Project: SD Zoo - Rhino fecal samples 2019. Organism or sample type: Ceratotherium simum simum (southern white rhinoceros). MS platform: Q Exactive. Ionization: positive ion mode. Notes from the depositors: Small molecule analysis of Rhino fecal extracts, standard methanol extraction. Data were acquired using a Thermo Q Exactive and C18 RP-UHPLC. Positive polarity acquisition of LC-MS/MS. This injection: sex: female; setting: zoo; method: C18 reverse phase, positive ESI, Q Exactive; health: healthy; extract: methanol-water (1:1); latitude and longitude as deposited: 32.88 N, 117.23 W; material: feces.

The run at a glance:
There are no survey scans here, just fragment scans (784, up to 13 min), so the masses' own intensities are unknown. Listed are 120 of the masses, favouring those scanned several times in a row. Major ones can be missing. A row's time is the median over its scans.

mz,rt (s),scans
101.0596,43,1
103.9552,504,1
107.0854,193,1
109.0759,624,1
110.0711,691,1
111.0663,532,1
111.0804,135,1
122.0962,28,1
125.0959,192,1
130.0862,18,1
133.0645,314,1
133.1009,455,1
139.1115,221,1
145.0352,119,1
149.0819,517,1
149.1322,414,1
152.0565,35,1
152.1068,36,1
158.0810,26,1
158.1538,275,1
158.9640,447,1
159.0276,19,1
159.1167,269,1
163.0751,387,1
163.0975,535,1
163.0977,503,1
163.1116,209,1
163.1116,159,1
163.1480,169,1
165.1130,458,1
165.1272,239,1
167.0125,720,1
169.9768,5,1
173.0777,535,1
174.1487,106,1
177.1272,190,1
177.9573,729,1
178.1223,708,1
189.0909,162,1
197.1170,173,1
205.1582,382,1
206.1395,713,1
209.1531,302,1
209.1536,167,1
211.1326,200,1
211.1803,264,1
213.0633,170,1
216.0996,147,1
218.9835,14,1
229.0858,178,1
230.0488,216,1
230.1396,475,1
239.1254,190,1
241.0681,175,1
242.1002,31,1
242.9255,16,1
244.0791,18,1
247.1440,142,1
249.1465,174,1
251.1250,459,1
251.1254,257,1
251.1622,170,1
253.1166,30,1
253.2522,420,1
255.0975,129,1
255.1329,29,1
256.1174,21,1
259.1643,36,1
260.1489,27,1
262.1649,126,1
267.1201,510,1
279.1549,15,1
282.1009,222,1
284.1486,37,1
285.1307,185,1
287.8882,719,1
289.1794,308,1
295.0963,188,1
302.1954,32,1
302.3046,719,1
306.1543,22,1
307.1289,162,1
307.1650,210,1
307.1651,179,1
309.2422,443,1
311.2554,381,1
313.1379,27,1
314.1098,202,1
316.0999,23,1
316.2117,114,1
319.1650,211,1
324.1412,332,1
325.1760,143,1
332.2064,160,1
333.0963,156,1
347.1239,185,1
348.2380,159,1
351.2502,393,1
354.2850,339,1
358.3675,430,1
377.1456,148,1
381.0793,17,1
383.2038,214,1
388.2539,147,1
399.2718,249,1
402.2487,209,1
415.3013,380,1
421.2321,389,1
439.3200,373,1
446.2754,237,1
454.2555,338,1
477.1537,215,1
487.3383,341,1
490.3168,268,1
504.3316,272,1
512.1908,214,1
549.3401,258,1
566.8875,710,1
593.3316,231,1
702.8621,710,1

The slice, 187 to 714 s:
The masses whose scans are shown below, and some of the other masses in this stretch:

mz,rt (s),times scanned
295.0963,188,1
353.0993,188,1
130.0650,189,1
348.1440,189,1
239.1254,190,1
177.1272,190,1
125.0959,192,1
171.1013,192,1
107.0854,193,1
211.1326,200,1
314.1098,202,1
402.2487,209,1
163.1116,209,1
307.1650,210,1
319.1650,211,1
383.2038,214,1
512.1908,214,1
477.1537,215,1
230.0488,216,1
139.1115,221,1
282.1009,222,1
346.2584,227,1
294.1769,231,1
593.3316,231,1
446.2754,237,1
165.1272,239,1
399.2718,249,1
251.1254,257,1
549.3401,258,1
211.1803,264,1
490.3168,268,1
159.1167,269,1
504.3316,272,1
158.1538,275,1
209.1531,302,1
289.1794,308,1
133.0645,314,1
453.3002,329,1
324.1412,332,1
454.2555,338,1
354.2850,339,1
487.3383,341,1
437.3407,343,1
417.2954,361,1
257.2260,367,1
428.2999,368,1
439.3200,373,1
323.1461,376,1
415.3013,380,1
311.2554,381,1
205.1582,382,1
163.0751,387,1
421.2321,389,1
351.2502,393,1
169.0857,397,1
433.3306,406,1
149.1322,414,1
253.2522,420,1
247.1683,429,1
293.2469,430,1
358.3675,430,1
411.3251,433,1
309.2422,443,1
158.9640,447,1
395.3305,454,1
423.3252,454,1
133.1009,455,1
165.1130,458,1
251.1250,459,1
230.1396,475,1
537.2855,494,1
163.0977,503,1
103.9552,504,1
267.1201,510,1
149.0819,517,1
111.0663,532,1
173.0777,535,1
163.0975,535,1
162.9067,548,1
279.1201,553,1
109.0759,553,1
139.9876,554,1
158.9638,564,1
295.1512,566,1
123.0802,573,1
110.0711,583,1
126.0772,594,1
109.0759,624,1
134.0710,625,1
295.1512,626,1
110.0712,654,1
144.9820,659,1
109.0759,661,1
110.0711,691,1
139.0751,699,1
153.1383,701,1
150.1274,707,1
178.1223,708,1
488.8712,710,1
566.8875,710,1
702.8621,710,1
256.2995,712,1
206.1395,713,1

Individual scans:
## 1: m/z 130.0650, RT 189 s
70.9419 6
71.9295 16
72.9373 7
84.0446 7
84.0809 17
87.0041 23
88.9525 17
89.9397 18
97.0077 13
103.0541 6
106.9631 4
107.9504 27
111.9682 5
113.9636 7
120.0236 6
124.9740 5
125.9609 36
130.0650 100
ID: Tentative composition C9H8N+. Much of the strong signal is not assigned to this ion.

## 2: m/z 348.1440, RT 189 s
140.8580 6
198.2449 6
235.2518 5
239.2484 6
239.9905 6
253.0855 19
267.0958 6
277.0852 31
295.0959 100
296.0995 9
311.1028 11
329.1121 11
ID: Tentative composition C18H22NO6+. This scan alone may not settle the call. (p = 0.72).
Peak formulas, by exact mass:
- m/z 253.0855 C16H13O3+
- m/z 277.0852 C18H13O3+
- m/z 295.0959 C18H15O4+ (2 H2O + NH3 lost)

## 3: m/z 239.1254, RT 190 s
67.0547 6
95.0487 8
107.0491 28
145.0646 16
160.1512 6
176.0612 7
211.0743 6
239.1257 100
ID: Tentative composition C11H20NaO4+. This scan alone may not settle the call. (p = 0.71).
Peak formulas, by exact mass:
- m/z 67.0547 C5H7+
- m/z 95.0487 C6H7O+
- m/z 107.0491 C7H7O+
- m/z 239.1257 C11H20NaO4+ precursor

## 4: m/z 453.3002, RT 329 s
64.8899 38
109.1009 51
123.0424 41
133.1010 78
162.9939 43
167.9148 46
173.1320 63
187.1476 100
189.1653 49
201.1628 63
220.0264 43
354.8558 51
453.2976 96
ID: Tentative composition C29H41O4+. This scan alone may not settle the call. (p = 0.82).
Peak formulas, by exact mass:
- m/z 109.1009 C8H13+
- m/z 133.1010 C10H13+
- m/z 173.1320 C13H17+
- m/z 187.1476 C14H19+
- m/z 201.1628 C15H21+
- m/z 453.2976 C29H41O4+ precursor

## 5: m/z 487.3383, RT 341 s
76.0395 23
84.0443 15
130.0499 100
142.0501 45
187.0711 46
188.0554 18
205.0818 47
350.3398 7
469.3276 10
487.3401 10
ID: Ion C25H47N2O7+, likely [M+H]+ of C25H46N2O7; structure open. (p = 0.81). Class: Carboxylic acids and derivatives.
Peak formulas, by exact mass:
- m/z 76.0395 C2H6NO2+
- m/z 84.0443 C4H6NO+
- m/z 130.0499 C5H8NO3+
- m/z 142.0501 C6H8NO3+
- m/z 187.0711 C7H11N2O4+
- m/z 188.0554 C7H10NO5+
- m/z 205.0818 C7H13N2O5+
- m/z 469.3276 C25H45N2O6+ (H2O lost)
- m/z 487.3401 C25H47N2O7+ precursor
Ranked candidates for C25H46N2O7 [M+H]+:
- CCCCCCC(O)CCCCCCCCCCC(=O)NC(CCC(=O)NCC(=O)O)C(=O)O (in silico) (17%)
- something else (83%)

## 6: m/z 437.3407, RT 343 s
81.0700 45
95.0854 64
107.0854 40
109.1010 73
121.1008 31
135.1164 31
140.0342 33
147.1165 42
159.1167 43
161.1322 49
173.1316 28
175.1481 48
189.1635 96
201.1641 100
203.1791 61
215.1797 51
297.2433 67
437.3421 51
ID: Composition C30H45O2+; not identified further. (p = 1.00).
Peak formulas, by exact mass:
- m/z 81.0700 C6H9+
- m/z 95.0854 C7H11+
- m/z 107.0854 C8H11+
- m/z 109.1010 C8H13+
- m/z 121.1008 C9H13+
- m/z 135.1164 C10H15+
- m/z 147.1165 C11H15+
- m/z 159.1167 C12H15+
- m/z 161.1322 C12H17+
- m/z 173.1316 C13H17+
- m/z 175.1481 C13H19+
- m/z 189.1635 C14H21+
- m/z 201.1641 C15H21+
- m/z 203.1791 C15H23+
- m/z 215.1797 C16H23+
- m/z 437.3421 C30H45O2+ precursor

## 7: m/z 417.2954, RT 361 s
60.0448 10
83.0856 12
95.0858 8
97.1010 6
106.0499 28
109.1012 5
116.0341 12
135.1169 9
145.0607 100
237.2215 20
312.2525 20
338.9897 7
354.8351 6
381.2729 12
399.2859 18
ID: Ion C21H41N2O6+, likely [M+H]+ of C21H40N2O6; structure open. (p = 0.96). Class: Carboxylic acids and derivatives.
Peak formulas, by exact mass:
- m/z 60.0448 C2H6NO+
- m/z 83.0856 C6H11+
- m/z 95.0858 C7H11+
- m/z 97.1010 C7H13+
- m/z 106.0499 C3H8NO3+
- m/z 109.1012 C8H13+
- m/z 116.0341 C4H6NO3+
- m/z 135.1169 C10H15+
- m/z 145.0607 C5H9N2O3+
- m/z 237.2215 C16H29O+
- m/z 312.2525 C18H34NO3+
- m/z 399.2859 C21H39N2O5+ (H2O lost)
Ranked candidates for C21H40N2O6 [M+H]+:
- CCCCCCCCCCCCCC(O)CC(=O)NCC(=O)NC(CO)C(=O)O (in silico) (15%)
- CC(C)CCCCCCCCCCC(O)CC(=O)NCC(=O)NC(CO)C(=O)O (in silico) (6%)
- something else (79%)

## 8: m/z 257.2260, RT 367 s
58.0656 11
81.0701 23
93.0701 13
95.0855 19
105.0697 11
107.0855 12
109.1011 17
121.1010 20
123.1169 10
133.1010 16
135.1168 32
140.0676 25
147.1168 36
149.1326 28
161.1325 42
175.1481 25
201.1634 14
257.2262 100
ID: Composition C19H29+; not identified further. (p = 1.00).
Peak formulas, by exact mass:
- m/z 81.0701 C6H9+
- m/z 93.0701 C7H9+
- m/z 95.0855 C7H11+
- m/z 105.0697 C8H9+
- m/z 107.0855 C8H11+
- m/z 109.1011 C8H13+
- m/z 121.1010 C9H13+
- m/z 123.1169 C9H15+
- m/z 133.1010 C10H13+
- m/z 135.1168 C10H15+
- m/z 147.1168 C11H15+
- m/z 149.1326 C11H17+
- m/z 161.1325 C12H17+ (C7H12 lost)
- m/z 175.1481 C13H19+ (C6H10 lost)
- m/z 201.1634 C15H21+ (C4H8 lost)
- m/z 257.2262 C19H29+ precursor
Ranked candidates:
- Androstane-3,17-diol, CC12CCC3C(CCC4CC(O)CCC43C)C1CCC2O as [M+H-2H2O]+ (28%)
- Androstenol, CC12C=CCC1C1CCC3CC(O)CCC3(C)C1CC2 as [M+H-H2O]+ (15%)
- CC12CCCC1C1CCC3CC(O)CCC3(C)C1C(O)C2 as [M+H-2H2O]+ (6%)
- CC12CCCC1C1CCC3CC(O)CCC3(C)C1CC2O as [M+H-2H2O]+ (4%)
- something else (47%)

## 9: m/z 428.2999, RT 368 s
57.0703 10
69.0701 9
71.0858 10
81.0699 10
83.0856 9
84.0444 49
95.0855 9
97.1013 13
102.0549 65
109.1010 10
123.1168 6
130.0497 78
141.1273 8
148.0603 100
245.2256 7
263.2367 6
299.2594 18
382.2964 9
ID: Ion C23H42NO6+, likely [M+H]+ of C23H41NO6; structure open. (p = 0.93). Class: Carboxylic acids and derivatives.
Peak formulas, by exact mass:
- m/z 57.0703 C4H9+
- m/z 69.0701 C5H9+
- m/z 71.0858 C5H11+
- m/z 81.0699 C6H9+
- m/z 83.0856 C6H11+
- m/z 84.0444 C4H6NO+
- m/z 95.0855 C7H11+
- m/z 97.1013 C7H13+
- m/z 102.0549 C4H8NO2+
- m/z 109.1010 C8H13+
- m/z 123.1168 C9H15+
- m/z 130.0497 C5H8NO3+
- m/z 141.1273 C9H17O+
- m/z 148.0603 C5H10NO4+
- m/z 245.2256 C18H29+
- m/z 263.2367 C18H31O+

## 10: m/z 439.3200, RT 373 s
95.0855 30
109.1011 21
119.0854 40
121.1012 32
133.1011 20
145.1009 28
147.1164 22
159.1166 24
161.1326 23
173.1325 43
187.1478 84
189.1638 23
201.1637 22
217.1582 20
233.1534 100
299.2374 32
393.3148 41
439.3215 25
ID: Level 3: related to the [M+H-H2O]+ ion of a known compound, CC(=CCCC(C)C1CCC2(C)C3=CCC4C(C)(C)C(=O)CCC4(C)C3CCC12C)C(=O)O, with +O -CH2 (+1.9793 Da). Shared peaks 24, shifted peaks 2. That gives C29H43O3+. The formula is firmer than the structure.
Peak formulas, by exact mass:
- m/z 95.0855 C7H11+
- m/z 109.1011 C8H13+
- m/z 119.0854 C9H11+
- m/z 121.1012 C9H13+
- m/z 133.1011 C10H13+
- m/z 145.1009 C11H13+
- m/z 147.1164 C11H15+
- m/z 159.1166 C12H15+
- m/z 161.1326 C12H17+
- m/z 173.1325 C13H17+
- m/z 187.1478 C14H19+
- m/z 189.1638 C14H21+
- m/z 201.1637 C15H21+
- m/z 217.1582 C15H21O+
- m/z 439.3215 C29H43O3+ precursor

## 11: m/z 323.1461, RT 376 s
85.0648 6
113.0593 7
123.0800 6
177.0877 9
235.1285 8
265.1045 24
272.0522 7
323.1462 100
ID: Tentative composition C15H24NaO6+. (p = 0.77).
Peak formulas, by exact mass:
- m/z 85.0648 C5H9O+
- m/z 113.0593 C6H9O2+
- m/z 123.0800 C8H11O+
- m/z 177.0877 C9H14NaO2+
- m/z 265.1045 C12H18NaO5+ (C3H6O lost)
- m/z 323.1462 C15H24NaO6+ precursor
Ranked candidates for C15H24O6 [M+Na]+:
- CC(=O)C(C(C)=O)C1OC(C)(C)OC1C1COC(C)(C)O1 (10%)
- something else (90%)

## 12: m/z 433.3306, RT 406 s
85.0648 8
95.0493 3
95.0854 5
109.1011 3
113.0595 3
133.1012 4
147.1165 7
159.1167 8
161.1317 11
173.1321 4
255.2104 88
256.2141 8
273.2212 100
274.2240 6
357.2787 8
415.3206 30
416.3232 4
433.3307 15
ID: Tentatively Barbourgenin, CC1C2C(CC3C4CCC5CC(O)CCC5(C)C4CCC32C)OC12CCC(CO)CO2 or a related isomer (C27H44O4, [M+H]+). (p = 0.50).
Peak formulas, by exact mass:
- m/z 85.0648 C5H9O+
- m/z 95.0854 C7H11+
- m/z 147.1165 C11H15+
- m/z 159.1167 C12H15+
- m/z 161.1317 C12H17+
- m/z 173.1321 C13H17+
- m/z 255.2104 C19H27+
- m/z 273.2212 C19H29O+
- m/z 357.2787 C24H37O2+ (C3H8O2 lost)
- m/z 415.3206 C27H43O3+ (H2O lost)
- m/z 433.3307 C27H45O4+ precursor

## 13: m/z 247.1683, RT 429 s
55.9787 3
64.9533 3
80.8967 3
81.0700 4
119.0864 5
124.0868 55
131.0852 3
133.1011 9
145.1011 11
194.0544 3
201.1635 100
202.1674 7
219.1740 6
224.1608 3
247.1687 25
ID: Composition C16H23O2+; not identified further. (p = 1.00).
Peak formulas, by exact mass:
- m/z 119.0864 C9H11+
- m/z 133.1011 C10H13+
- m/z 145.1011 C11H13+
- m/z 201.1635 C15H21+ (CH2O2 lost)
- m/z 219.1740 C15H23O+ (CO lost)
- m/z 247.1687 C16H23O2+ precursor

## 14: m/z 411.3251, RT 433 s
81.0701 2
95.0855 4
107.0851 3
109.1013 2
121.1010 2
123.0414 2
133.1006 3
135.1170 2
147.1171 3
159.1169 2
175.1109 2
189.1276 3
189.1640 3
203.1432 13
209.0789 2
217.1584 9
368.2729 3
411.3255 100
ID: Composition C28H43O2+; not identified further. (p = 0.99).
Peak formulas, by exact mass:
- m/z 81.0701 C6H9+
- m/z 95.0855 C7H11+
- m/z 107.0851 C8H11+
- m/z 109.1013 C8H13+
- m/z 121.1010 C9H13+
- m/z 133.1006 C10H13+
- m/z 135.1170 C10H15+
- m/z 147.1171 C11H15+
- m/z 159.1169 C12H15+
- m/z 175.1109 C12H15O+
- m/z 189.1276 C13H17O+
- m/z 189.1640 C14H21+
- m/z 203.1432 C14H19O+
- m/z 217.1584 C15H21O+
- m/z 411.3255 C28H43O2+ precursor

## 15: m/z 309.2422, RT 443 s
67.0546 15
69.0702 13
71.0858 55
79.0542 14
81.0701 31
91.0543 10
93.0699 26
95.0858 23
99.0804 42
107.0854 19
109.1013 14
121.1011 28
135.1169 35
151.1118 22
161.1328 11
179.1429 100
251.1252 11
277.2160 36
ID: Composition C19H33O3+; not identified further. (p = 1.00). Class: Fatty Acyls.
Peak formulas, by exact mass:
- m/z 67.0546 C5H7+
- m/z 69.0702 C5H9+
- m/z 71.0858 C5H11+
- m/z 79.0542 C6H7+
- m/z 81.0701 C6H9+
- m/z 91.0543 C7H7+
- m/z 93.0699 C7H9+
- m/z 95.0858 C7H11+
- m/z 99.0804 C6H11O+
- m/z 107.0854 C8H11+
- m/z 109.1013 C8H13+
- m/z 121.1011 C9H13+
- m/z 135.1169 C10H15+
- m/z 151.1118 C10H15O+
- m/z 161.1328 C12H17+
- m/z 179.1429 C12H19O+
- m/z 277.2160 C18H29O2+ (CH4O lost)

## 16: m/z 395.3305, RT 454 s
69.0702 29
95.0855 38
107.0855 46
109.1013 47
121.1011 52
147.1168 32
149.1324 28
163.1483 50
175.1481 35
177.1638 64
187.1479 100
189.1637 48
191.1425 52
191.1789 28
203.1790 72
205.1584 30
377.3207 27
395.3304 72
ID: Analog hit: 17(21)-Hopen-6-one | CC(C)C1=C2CCC3(C)C(CCC4C5(C)CCCC(C)(C)C5C(=O)CC43C)C2(C)CC1 | [M+H]+ | delta -30.0470 | -C2H6. (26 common, 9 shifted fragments) That gives C28H42O ([M+H]+). The link is tentative.
Peak formulas, by exact mass:
- m/z 69.0702 C5H9+
- m/z 95.0855 C7H11+
- m/z 107.0855 C8H11+
- m/z 109.1013 C8H13+
- m/z 121.1011 C9H13+
- m/z 147.1168 C11H15+
- m/z 149.1324 C11H17+
- m/z 163.1483 C12H19+
- m/z 175.1481 C13H19+
- m/z 177.1638 C13H21+
- m/z 187.1479 C14H19+
- m/z 189.1637 C14H21+
- m/z 191.1425 C13H19O+
- m/z 191.1789 C14H23+
- m/z 203.1790 C15H23+
- m/z 205.1584 C14H21O+
- m/z 377.3207 C28H41+ (H2O lost)
- m/z 395.3304 C28H43O+ precursor

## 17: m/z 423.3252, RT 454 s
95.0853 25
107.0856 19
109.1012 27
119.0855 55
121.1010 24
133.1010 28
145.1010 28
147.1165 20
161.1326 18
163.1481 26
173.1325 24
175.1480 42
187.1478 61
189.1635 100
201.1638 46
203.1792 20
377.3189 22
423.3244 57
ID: Composition C29H43O2+; not identified further. (p = 1.00). Class: Prenol lipids.
Peak formulas, by exact mass:
- m/z 95.0853 C7H11+
- m/z 107.0856 C8H11+
- m/z 109.1012 C8H13+
- m/z 119.0855 C9H11+
- m/z 121.1010 C9H13+
- m/z 133.1010 C10H13+
- m/z 145.1010 C11H13+
- m/z 147.1165 C11H15+
- m/z 161.1326 C12H17+
- m/z 163.1481 C12H19+
- m/z 173.1325 C13H17+
- m/z 175.1480 C13H19+
- m/z 187.1478 C14H19+
- m/z 189.1635 C14H21+
- m/z 201.1638 C15H21+
- m/z 203.1792 C15H23+
- m/z 377.3189 C28H41+ (CH2O2 lost)
- m/z 423.3244 C29H43O2+ precursor

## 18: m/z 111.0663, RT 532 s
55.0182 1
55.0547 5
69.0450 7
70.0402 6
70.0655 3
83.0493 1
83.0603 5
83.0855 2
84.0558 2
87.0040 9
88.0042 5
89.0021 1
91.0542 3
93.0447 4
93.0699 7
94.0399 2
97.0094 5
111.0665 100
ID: Composition C4H7N4+; not identified further.

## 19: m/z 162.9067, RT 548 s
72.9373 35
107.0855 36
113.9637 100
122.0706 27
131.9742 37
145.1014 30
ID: Reads as inorganic or metal-containing ion. (p = 0.80)

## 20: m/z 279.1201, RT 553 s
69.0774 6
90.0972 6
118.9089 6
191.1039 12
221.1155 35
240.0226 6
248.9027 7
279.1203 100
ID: Tentative composition C13H20NaO5+. This scan alone may not settle the call. (p = 0.87).
Peak formulas, by exact mass:
- m/z 191.1039 C10H16NaO2+ (C3H4O3 lost)
- m/z 221.1155 C11H18NaO3+ (C2H2O2 lost)
- m/z 279.1203 C13H20NaO5+ precursor
Ranked candidates for C13H20O5 [M+Na]+:
- Tricladic acid A, C=C(C(=O)O)C(=CCCCCCC(C)O)C(=O)O (7%)
- Tricladic acid B, C=C(C(=O)O)C(=CCCCCC(O)CC)C(=O)O (3%)
- something else (90%)

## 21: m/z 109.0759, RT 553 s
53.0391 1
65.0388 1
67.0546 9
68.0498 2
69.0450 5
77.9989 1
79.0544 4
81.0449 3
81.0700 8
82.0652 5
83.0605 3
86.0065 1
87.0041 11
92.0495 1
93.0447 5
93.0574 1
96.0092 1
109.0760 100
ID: Ion C6H9N2+, likely [M+H]+ of C6H8N2; structure open. (p = 0.83).
Peak formulas, by exact mass:
- m/z 53.0391 C4H5+ (C2H4N2 lost)
- m/z 65.0388 C5H5+ (CH4N2 lost)
- m/z 67.0546 C5H7+ (CH2N2 lost)
- m/z 68.0498 C4H6N+ (C2H3N lost)
- m/z 69.0450 C3H5N2+ (C3H4 lost)
- m/z 81.0449 C4H5N2+ (C2H4 lost)
- m/z 82.0652 C5H8N+ (HCN lost)
- m/z 83.0605 C4H7N2+ (C2H2 lost)
- m/z 92.0495 C6H6N+ (NH3 lost)
- m/z 93.0447 C5H5N2+ (CH4 lost)
- m/z 109.0760 C6H9N2+ precursor

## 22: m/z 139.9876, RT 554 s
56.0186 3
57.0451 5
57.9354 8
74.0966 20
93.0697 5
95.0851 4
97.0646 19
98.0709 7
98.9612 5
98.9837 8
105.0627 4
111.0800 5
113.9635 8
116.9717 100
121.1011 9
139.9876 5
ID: Reads as inorganic or metal-containing ion. (p = 0.80)

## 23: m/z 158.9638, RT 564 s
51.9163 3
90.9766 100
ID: Reads as salt cluster ion. This scan alone may not settle the call. (p = 0.78)

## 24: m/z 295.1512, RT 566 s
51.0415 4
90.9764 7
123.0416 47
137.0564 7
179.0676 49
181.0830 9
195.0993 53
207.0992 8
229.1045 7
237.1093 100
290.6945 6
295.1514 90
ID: Ion C14H24NaO5+, likely [M+Na]+ of C14H24O5; structure open. (p = 0.82).
Peak formulas, by exact mass:
- m/z 123.0416 C5H8NaO2+
- m/z 137.0564 C6H10NaO2+
- m/z 179.0676 C8H12NaO3+
- m/z 181.0830 C8H14NaO3+
- m/z 195.0993 C9H16NaO3+
- m/z 207.0992 C10H16NaO3+ (C4H8O2 lost)
- m/z 229.1045 C9H18NaO5+ (C5H6 lost)
- m/z 237.1093 C11H18NaO4+ (C3H6O lost)
- m/z 295.1514 C14H24NaO5+ precursor
Ranked candidates for C14H24O5 [M+Na]+:
- CC(CC1COC(C)(C)O1)C1OC(C)(C)OC1C=O (10%)
- CC=CC1OC(C)(C)OC1C(O)C1COC(C)(C)O1 (5%)
- something else (85%)

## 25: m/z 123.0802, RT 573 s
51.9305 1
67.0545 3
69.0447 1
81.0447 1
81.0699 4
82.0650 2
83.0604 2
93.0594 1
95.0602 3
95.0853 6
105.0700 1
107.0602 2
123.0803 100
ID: Ion C8H11O+, likely [M+H]+ of C8H10O; structure open. This scan alone may not settle the call. (p = 0.90).
Peak formulas, by exact mass:
- m/z 67.0545 C5H7+ (C3H4O lost)
- m/z 81.0699 C6H9+ (C2H2O lost)
- m/z 95.0853 C7H11+ (CO lost)
- m/z 105.0700 C8H9+ (H2O lost)
- m/z 123.0803 C8H11O+ precursor
Ranked candidates for C8H10O [M+H]+:
- 4-Ethylphenol, CCc1ccc(O)cc1 (13%)
- 2,6-Xylenol, Cc1cccc(C)c1O (3%)
- 2-Phenylethanol, OCCc1ccccc1 (3%)
- something else (81%)

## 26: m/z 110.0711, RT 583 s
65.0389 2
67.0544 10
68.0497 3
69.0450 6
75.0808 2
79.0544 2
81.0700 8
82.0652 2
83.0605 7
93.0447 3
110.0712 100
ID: Composition C5H8N3+; not identified further.

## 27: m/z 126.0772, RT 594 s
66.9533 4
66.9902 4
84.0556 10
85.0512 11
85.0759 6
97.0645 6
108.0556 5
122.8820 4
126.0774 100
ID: Composition C4H8N5+; not identified further.

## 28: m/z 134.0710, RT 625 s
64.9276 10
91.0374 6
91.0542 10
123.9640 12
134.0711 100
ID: Ion C7H8N3+, likely [M+H]+ of C7H7N3; structure open.

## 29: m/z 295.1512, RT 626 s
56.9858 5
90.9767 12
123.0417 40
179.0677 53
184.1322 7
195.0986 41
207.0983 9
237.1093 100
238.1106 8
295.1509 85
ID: Ion C14H24NaO5+, likely [M+Na]+ of C14H24O5; structure open. (p = 0.81).
Peak formulas, by exact mass:
- m/z 123.0417 C5H8NaO2+
- m/z 179.0677 C8H12NaO3+
- m/z 195.0986 C9H16NaO3+
- m/z 207.0983 C10H16NaO3+ (C4H8O2 lost)
- m/z 237.1093 C11H18NaO4+ (C3H6O lost)
- m/z 295.1509 C14H24NaO5+ precursor
Ranked candidates for C14H24O5 [M+Na]+:
- CC(CC1COC(C)(C)O1)C1OC(C)(C)OC1C=O (10%)
- CC=CC1OC(C)(C)OC1C(O)C1COC(C)(C)O1 (5%)
- something else (85%)

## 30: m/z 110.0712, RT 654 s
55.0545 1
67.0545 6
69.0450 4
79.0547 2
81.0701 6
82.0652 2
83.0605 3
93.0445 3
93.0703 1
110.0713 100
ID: Composition C5H8N3+; not identified further.

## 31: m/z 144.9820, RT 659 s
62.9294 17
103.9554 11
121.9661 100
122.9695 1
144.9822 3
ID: Reads as inorganic or metal-containing ion. (p = 0.80)

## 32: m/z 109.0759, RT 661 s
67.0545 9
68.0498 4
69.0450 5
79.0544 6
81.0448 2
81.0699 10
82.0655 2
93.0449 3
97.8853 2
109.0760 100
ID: Composition C6H9N2+; not identified further. (p = 1.00).
Peak formulas, by exact mass:
- m/z 67.0545 C5H7+ (CH2N2 lost)
- m/z 68.0498 C4H6N+ (C2H3N lost)
- m/z 69.0450 C3H5N2+ (C3H4 lost)
- m/z 81.0448 C4H5N2+ (C2H4 lost)
- m/z 82.0655 C5H8N+ (HCN lost)
- m/z 93.0449 C5H5N2+ (CH4 lost)
- m/z 109.0760 C6H9N2+ precursor

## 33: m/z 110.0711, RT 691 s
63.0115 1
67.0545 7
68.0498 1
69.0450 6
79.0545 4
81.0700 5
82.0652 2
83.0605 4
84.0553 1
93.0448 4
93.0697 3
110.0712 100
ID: Composition C5H8N3+; not identified further.

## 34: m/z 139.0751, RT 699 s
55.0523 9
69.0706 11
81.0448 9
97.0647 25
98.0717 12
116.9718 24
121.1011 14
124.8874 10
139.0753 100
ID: Ion C8H11O2+, likely [M+H]+ of C8H10O2; structure open.

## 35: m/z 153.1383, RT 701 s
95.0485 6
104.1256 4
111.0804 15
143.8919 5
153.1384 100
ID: Composition C9H17N2+; not identified further. This scan alone may not settle the call.

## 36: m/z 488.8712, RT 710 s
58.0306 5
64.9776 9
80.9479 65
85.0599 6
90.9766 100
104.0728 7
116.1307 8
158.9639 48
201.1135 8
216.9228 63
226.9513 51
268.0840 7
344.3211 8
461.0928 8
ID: Reads as inorganic or metal-containing ion. (p = 0.80)

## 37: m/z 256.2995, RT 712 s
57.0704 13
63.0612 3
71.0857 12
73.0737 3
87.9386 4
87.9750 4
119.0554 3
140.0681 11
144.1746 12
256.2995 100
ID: Composition C17H38N+; not identified further. (p = 1.00). Class: Organonitrogen compounds.
Peak formulas, by exact mass:
- m/z 57.0704 C4H9+
- m/z 71.0857 C5H11+
- m/z 144.1746 C9H22N+
- m/z 256.2995 C17H38N+ precursor

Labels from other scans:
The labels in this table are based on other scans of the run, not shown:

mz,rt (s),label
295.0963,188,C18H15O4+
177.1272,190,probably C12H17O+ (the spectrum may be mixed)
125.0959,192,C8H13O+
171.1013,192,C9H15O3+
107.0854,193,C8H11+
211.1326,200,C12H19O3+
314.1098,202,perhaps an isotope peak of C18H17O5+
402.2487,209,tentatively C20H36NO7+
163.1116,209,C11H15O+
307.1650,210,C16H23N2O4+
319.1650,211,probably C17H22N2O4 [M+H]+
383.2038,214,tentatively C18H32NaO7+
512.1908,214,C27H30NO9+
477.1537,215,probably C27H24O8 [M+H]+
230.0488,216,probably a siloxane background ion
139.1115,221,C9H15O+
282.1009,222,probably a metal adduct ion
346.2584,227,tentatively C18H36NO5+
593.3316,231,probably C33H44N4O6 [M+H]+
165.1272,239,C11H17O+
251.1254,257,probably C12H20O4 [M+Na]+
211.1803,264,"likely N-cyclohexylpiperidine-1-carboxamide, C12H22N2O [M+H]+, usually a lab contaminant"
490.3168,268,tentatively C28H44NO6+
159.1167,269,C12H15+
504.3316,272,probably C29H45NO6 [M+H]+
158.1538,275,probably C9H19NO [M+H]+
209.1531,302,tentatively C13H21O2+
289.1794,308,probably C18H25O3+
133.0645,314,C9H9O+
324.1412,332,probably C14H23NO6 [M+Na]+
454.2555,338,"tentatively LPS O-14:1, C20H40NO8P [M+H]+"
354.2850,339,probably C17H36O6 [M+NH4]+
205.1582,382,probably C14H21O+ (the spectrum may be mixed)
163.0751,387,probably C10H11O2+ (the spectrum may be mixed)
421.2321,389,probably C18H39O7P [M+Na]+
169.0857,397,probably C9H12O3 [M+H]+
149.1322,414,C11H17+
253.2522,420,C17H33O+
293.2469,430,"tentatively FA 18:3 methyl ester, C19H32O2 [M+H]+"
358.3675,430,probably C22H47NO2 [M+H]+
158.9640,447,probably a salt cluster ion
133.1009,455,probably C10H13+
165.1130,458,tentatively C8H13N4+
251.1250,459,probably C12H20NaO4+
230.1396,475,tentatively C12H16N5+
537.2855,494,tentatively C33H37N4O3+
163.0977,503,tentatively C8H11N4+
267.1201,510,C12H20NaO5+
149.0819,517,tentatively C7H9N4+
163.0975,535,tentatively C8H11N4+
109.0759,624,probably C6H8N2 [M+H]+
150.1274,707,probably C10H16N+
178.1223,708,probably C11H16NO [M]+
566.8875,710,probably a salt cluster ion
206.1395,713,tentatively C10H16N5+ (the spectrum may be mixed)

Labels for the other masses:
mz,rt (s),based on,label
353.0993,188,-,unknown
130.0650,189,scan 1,tentatively C9H8N+ (the spectrum may be mixed)
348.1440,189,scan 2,tentatively C18H22NO6+
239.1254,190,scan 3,tentatively C11H20NaO4+
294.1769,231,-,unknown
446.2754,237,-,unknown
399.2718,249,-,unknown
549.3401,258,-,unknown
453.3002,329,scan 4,tentatively C29H41O4+
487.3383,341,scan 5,probably C25H46N2O7 [M+H]+
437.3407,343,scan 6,C30H45O2+
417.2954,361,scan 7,probably C21H40N2O6 [M+H]+
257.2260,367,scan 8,C19H29+
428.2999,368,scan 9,probably C23H41NO6 [M+H]+
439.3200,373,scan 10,C29H43O3+
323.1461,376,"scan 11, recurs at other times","tentatively C15H24NaO6+ (perhaps background, or a peak's tail)"
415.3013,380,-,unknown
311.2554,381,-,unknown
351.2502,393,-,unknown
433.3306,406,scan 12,"tentatively Barbourgenin or an isomer, C27H44O4 [M+H]+"
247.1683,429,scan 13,C16H23O2+
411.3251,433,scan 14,C28H43O2+
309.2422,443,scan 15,C19H33O3+
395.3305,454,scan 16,probably C28H42O [M+H]+
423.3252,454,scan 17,C29H43O2+
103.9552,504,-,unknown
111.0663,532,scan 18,probably C4H7N4+
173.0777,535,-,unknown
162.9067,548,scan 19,probably an inorganic or metal-containing ion
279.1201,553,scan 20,tentatively C13H20NaO5+
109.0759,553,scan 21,probably C6H8N2 [M+H]+
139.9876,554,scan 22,probably an inorganic or metal-containing ion
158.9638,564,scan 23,probably a salt cluster ion
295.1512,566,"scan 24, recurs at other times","probably C14H24O5 [M+Na]+ (perhaps background, or a peak's tail)"
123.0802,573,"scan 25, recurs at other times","probably C8H10O [M+H]+ (perhaps background, or a peak's tail)"
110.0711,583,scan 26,probably C5H8N3+
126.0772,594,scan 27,probably C4H8N5+
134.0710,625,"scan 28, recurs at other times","probably C7H7N3 [M+H]+ (perhaps background, or a peak's tail)"
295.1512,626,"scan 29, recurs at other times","probably C14H24O5 [M+Na]+ (perhaps background, or a peak's tail)"
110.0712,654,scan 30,probably C5H8N3+
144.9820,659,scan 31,probably an inorganic or metal-containing ion
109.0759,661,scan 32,C6H9N2+
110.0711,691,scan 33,probably C5H8N3+
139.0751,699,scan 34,probably C8H10O2 [M+H]+
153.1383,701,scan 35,probably C9H17N2+
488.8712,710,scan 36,probably an inorganic or metal-containing ion
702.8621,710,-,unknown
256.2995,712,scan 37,C17H38N+